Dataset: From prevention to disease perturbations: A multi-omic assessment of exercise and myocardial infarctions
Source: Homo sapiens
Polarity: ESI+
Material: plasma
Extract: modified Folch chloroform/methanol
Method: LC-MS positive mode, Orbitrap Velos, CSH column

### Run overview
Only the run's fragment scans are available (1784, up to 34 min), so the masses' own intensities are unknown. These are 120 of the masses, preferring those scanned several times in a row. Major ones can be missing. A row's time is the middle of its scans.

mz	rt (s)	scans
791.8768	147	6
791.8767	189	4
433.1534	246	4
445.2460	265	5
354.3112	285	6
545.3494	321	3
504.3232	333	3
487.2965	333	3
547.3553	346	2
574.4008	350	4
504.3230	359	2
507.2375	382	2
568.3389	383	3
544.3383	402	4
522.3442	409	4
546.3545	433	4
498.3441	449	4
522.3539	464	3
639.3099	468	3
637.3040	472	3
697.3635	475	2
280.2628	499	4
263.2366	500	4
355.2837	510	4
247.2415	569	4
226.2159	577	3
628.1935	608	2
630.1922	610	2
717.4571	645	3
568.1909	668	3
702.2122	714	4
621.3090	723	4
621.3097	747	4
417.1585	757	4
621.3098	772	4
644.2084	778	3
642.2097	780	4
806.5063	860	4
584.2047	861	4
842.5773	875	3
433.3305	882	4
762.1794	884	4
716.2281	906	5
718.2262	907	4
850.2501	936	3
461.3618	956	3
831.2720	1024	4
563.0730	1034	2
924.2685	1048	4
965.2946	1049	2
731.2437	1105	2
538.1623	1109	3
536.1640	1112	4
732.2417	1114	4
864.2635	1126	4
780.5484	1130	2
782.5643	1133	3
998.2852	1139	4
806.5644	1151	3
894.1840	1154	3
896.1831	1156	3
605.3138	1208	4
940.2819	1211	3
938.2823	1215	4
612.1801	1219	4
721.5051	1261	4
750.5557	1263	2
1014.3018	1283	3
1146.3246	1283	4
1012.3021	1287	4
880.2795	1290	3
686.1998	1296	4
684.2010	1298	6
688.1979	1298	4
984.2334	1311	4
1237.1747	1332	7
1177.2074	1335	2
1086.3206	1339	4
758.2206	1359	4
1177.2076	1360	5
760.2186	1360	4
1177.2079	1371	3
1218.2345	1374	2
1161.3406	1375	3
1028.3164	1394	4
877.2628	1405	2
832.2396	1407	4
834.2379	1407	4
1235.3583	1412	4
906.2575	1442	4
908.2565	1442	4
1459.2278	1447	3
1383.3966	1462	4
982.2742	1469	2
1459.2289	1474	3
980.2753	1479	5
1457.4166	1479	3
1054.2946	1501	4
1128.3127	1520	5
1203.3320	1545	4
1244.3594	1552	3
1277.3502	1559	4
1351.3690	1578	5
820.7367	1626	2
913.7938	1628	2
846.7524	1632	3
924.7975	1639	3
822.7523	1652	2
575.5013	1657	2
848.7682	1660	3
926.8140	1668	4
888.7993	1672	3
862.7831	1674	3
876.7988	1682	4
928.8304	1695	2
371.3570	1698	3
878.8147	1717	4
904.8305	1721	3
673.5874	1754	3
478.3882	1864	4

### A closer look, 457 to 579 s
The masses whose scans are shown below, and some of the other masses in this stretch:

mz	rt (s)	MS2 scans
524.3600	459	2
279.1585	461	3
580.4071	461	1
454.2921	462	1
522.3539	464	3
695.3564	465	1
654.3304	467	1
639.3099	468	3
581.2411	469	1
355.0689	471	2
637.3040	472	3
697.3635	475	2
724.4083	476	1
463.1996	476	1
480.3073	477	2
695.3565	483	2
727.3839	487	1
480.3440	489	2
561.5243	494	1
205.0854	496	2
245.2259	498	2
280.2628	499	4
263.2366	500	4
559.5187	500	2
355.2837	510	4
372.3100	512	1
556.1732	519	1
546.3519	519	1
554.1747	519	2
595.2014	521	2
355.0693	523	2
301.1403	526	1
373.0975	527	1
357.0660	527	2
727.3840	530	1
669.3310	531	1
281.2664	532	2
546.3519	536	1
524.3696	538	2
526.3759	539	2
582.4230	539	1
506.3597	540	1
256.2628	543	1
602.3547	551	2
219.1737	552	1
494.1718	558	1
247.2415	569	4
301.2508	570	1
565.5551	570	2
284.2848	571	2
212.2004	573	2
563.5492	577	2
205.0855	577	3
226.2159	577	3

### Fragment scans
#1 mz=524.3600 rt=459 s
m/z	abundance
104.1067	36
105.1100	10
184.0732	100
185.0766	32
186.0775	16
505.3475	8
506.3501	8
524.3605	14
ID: Ion formula probably C26H53NO7P+. The selected precursor is its M+2 isotope peak. Confidence 0.80.

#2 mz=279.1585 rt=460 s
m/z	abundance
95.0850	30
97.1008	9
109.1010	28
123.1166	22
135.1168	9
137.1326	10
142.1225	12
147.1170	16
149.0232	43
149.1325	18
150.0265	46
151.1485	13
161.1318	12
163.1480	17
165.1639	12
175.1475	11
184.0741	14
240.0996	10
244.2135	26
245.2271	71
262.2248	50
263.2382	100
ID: C16H23O4+; most likely C16H22O4 as [M+H]+. No structure assigned.

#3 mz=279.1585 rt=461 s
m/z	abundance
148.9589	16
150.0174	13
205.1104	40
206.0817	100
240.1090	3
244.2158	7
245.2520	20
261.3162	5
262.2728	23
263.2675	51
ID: Composition C16H23O4+; not identified further. A better scan would help confirm this. Some main peaks are unassigned, so the spectrum may be mixed.

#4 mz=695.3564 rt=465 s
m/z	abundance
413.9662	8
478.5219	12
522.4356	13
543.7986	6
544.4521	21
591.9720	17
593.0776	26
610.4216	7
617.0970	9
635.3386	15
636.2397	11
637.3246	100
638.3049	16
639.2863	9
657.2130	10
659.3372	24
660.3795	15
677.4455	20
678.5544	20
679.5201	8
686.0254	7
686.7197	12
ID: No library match. Formula: undetermined. Neutral losses: 2 H2O to 659.3372, C2H4O2 to 635.3386.

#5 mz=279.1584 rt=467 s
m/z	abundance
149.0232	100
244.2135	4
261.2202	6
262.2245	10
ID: C16H23O4+; most likely C16H22O4 as [M+H]+. No structure assigned. Confidence 0.98. Likely class: Benzene and substituted derivatives.
Peaks:
  149.0232: C8H5O3+

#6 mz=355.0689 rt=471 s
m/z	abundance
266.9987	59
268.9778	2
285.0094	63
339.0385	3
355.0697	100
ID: Likely siloxane background ion. Confidence 0.95.

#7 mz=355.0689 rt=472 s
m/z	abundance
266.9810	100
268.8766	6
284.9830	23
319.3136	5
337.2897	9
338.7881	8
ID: Likely siloxane background ion. A better scan would help confirm this. Confidence 0.93.

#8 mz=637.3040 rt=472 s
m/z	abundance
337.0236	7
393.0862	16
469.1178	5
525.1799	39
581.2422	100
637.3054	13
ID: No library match. Ranked ion formulas (unconfirmed): C29H49O15+, score 0.73. The first would be C29H48O15 as [M+H]+. Assuming C29H49O15+: assigned product ions: 581.2422 C25H41O15+, 525.1799 C21H33O15+, 469.1178 C17H25O15+, 393.0862 C11H21O15+. Neutral losses: C4H8 to 581.2422.

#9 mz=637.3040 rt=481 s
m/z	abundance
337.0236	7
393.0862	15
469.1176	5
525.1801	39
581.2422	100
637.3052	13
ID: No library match. Ranked ion formulas (unconfirmed): C27H50NaO15+, score 0.37. Neutral losses: C4H8 to 581.2422.

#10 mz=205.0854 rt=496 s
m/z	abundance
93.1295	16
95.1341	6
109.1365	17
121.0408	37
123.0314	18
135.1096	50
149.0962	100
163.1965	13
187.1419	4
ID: Ion formula probably C12H13O3+. Some main peaks are unassigned, so the spectrum may be mixed.

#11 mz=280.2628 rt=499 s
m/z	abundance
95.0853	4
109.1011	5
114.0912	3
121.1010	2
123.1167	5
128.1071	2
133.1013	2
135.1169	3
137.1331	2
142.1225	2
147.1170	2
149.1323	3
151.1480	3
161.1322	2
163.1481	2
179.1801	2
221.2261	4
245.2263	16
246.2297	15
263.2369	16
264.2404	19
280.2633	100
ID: Ion formula probably C18H34NO+. Confidence 0.60.
Peaks:
  280.2633: C18H34NO+ precursor
  263.2369: C18H31O+
  245.2263: C18H29+
  221.2261: C16H29+
  179.1801: C13H23+
  163.1481: C12H19+
  151.1480: C11H19+
  149.1323: C11H17+
  147.1170: C11H15+
  142.1225: C8H16NO+
  137.1331: C10H17+
  135.1169: C10H15+
  133.1013: C10H13+
  128.1071: C7H14NO+
  123.1167: C9H15+
  121.1010: C9H13+
  114.0912: C6H12NO+
  109.1011: C8H13+
  95.0853: C7H11+

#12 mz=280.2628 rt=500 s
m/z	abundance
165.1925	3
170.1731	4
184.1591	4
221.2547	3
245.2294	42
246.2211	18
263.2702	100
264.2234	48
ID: Ion formula probably C18H34NO+. Some main peaks are unassigned, so the spectrum may be mixed.

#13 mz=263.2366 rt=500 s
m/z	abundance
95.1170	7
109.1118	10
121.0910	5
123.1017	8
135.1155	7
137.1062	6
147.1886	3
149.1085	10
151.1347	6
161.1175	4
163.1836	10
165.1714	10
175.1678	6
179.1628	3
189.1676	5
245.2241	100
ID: Ion formula probably C18H31O+.

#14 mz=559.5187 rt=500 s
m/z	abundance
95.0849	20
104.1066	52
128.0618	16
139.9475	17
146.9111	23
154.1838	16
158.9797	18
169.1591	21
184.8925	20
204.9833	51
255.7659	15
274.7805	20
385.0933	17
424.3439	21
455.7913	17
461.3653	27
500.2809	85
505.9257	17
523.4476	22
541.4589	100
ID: Ion formula probably C36H67N2O2+. A better scan would help confirm this.

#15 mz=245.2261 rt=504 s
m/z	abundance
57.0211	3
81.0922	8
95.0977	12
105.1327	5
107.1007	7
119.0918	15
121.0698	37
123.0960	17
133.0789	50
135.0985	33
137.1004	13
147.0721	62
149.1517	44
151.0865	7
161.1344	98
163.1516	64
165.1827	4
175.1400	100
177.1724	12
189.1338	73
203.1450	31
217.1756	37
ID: Ion formula probably C18H29+. Possibly formed in the source. Some main peaks are unassigned, so the spectrum may be mixed.

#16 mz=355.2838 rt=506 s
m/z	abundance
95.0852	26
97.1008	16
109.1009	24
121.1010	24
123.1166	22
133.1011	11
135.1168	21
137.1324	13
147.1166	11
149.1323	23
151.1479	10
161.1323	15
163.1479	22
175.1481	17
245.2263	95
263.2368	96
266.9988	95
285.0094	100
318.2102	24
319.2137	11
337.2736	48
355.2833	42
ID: Composition C21H39O4+; not identified further. Confidence 0.97.
Peaks:
  355.2833: C21H39O4+ precursor
  337.2736: C21H37O3+
  263.2368: C18H31O+
  245.2263: C18H29+
  175.1481: C13H19+
  163.1479: C12H19+
  161.1323: C12H17+
  151.1479: C11H19+
  149.1323: C11H17+
  147.1166: C11H15+
  137.1324: C10H17+
  135.1168: C10H15+
  133.1011: C10H13+
  123.1166: C9H15+
  121.1010: C9H13+
  109.1009: C8H13+
  97.1008: C7H13+
  95.0852: C7H11+

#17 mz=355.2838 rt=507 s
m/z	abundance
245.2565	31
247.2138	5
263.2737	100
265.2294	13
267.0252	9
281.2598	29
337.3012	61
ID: Ion formula probably C21H39O4+. Some main peaks are unassigned, so the spectrum may be mixed.

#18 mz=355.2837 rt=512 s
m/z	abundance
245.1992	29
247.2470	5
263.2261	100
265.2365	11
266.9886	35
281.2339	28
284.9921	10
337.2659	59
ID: Ion formula probably C21H39O4+. Another ion of the same compound would help confirm this. Some main peaks are unassigned, so the spectrum may be mixed.

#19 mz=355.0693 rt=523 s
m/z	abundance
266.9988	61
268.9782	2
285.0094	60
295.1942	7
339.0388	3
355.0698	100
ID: Likely siloxane background ion. Confidence 0.95.

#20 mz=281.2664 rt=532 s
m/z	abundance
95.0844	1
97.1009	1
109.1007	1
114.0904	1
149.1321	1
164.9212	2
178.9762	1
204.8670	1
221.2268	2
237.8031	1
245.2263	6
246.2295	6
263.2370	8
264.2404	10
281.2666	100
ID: Composition C18H34NO+; not identified further. The selected precursor is its M+1 isotope peak.

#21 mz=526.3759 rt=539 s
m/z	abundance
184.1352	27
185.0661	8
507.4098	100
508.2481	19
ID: Ion formula probably C26H55NO7P+. The selected precursor is its M+2 isotope peak.

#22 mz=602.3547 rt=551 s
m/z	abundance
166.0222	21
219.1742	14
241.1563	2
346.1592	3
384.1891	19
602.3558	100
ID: Likely Cn1c(=O)n(Cc2cc(C(C)(C)C)c(O)c(C(C)(C)C)c2)c(=O)n(Cc2cc(C(C)(C)C)c(O)c(C(C)(C)C)c2)c1=O (C34H49N3O5, [M+Na]+). Confidence 0.77. Likely class: Benzene and substituted derivatives.
Peaks:
  602.3558: C34H49N3NaO5+ precursor
  384.1891: C19H27N3NaO4+
  241.1563: C15H22NaO+
  219.1742: C15H23O+ (piece *Cc1cc(C(C)(C)C)c(O)c(C(C)(C)C)c1)
  166.0222: C4H5N3NaO3+
Structure candidates for C34H49N3O5 [M+Na]+, most likely first:
  Cn1c(=O)n(Cc2cc(C(C)(C)C)c(O)c(C(C)(C)C)c2)c(=O)n(Cc2cc(C(C)(C)C)c(O)c(C(C)(C)C)c2)c1=O 77%
  not listed 23%

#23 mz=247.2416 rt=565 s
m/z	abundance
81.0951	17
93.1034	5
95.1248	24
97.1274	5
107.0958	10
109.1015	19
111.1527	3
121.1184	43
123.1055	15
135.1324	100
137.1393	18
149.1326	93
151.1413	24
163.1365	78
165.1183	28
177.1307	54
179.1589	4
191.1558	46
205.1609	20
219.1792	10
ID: Composition C18H31+; not identified further. A better scan would help confirm this. Some main peaks are unassigned, so the spectrum may be mixed.

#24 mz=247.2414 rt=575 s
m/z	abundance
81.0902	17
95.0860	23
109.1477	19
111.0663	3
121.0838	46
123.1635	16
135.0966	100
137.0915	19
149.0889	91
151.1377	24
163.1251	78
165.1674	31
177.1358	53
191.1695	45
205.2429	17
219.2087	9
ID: Composition C18H31+; not identified further. A better scan would help confirm this. Some main peaks are unassigned, so the spectrum may be mixed.

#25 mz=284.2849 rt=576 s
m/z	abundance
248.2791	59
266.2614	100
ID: Ion formula probably C18H36NO+. The selected precursor is its M+2 isotope peak. Confidence 0.81.

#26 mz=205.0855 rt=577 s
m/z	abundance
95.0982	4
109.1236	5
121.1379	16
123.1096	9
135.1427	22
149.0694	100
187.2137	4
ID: Ion formula probably C12H13O3+. A better scan would help confirm this. Some main peaks are unassigned, so the spectrum may be mixed.

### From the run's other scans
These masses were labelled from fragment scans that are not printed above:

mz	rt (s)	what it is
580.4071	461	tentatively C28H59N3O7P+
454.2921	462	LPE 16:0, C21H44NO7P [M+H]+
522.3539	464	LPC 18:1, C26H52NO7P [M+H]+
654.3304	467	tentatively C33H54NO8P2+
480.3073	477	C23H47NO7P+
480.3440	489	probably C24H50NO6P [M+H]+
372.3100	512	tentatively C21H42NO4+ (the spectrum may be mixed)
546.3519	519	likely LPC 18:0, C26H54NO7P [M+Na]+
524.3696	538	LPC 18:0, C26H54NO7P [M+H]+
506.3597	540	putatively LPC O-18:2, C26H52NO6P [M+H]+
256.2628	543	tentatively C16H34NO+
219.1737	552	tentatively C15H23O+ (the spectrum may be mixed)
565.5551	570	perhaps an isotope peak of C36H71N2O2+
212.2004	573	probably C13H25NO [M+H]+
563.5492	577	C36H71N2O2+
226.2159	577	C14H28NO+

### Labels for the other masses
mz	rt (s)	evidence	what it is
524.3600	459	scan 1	perhaps an isotope peak of C26H53NO7P+
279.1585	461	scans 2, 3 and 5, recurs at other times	probably C16H22O4 [M+H]+ (perhaps background, or a peak's tail)
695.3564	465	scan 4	no label
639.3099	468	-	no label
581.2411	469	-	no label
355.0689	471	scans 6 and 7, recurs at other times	probably a siloxane background ion (perhaps background, or a peak's tail)
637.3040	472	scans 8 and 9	no label
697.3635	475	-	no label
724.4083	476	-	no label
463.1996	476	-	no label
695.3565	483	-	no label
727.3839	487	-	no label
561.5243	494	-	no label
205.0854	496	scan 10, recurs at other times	tentatively C12H13O3+ (the spectrum may be mixed) (perhaps background, or a peak's tail)
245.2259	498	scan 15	tentatively C18H29+ (the spectrum may be mixed)
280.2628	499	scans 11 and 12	tentatively C18H34NO+
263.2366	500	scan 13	tentatively C18H31O+
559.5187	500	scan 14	tentatively C36H67N2O2+
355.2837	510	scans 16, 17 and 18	C21H39O4+
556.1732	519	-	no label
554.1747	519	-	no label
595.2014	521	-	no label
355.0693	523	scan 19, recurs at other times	probably a siloxane background ion (perhaps background, or a peak's tail)
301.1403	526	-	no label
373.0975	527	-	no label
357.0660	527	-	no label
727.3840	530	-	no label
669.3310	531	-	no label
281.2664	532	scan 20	perhaps an isotope peak of C18H34NO+
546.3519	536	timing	probably [M+Na]+ of the molecule that gives 524.3696 (LPC 18:0)
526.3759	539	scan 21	perhaps an isotope peak of C26H55NO7P+
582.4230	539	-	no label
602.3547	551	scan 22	likely Cn1c(=O)n(Cc2cc(C(C)(C)C)c(O)c(C(C)(C)C)c2)c(=O)n(Cc2cc(C(C)(C)C)c(O)c(C(C)(C)C)c2)c1=O, C34H49N3O5 [M+Na]+, usually a lab contaminant
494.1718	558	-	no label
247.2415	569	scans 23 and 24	probably C18H31+ (the spectrum may be mixed)
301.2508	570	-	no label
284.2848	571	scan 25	perhaps an isotope peak of C18H36NO+
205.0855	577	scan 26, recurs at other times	tentatively C12H13O3+ (the spectrum may be mixed) (perhaps background, or a peak's tail)

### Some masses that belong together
- At 538 s, 2 masses probably come from one molecule, LPC 18:0 (C26H54NO7P): 524.3696 [M+H]+ and 546.3519 [M+Na]+.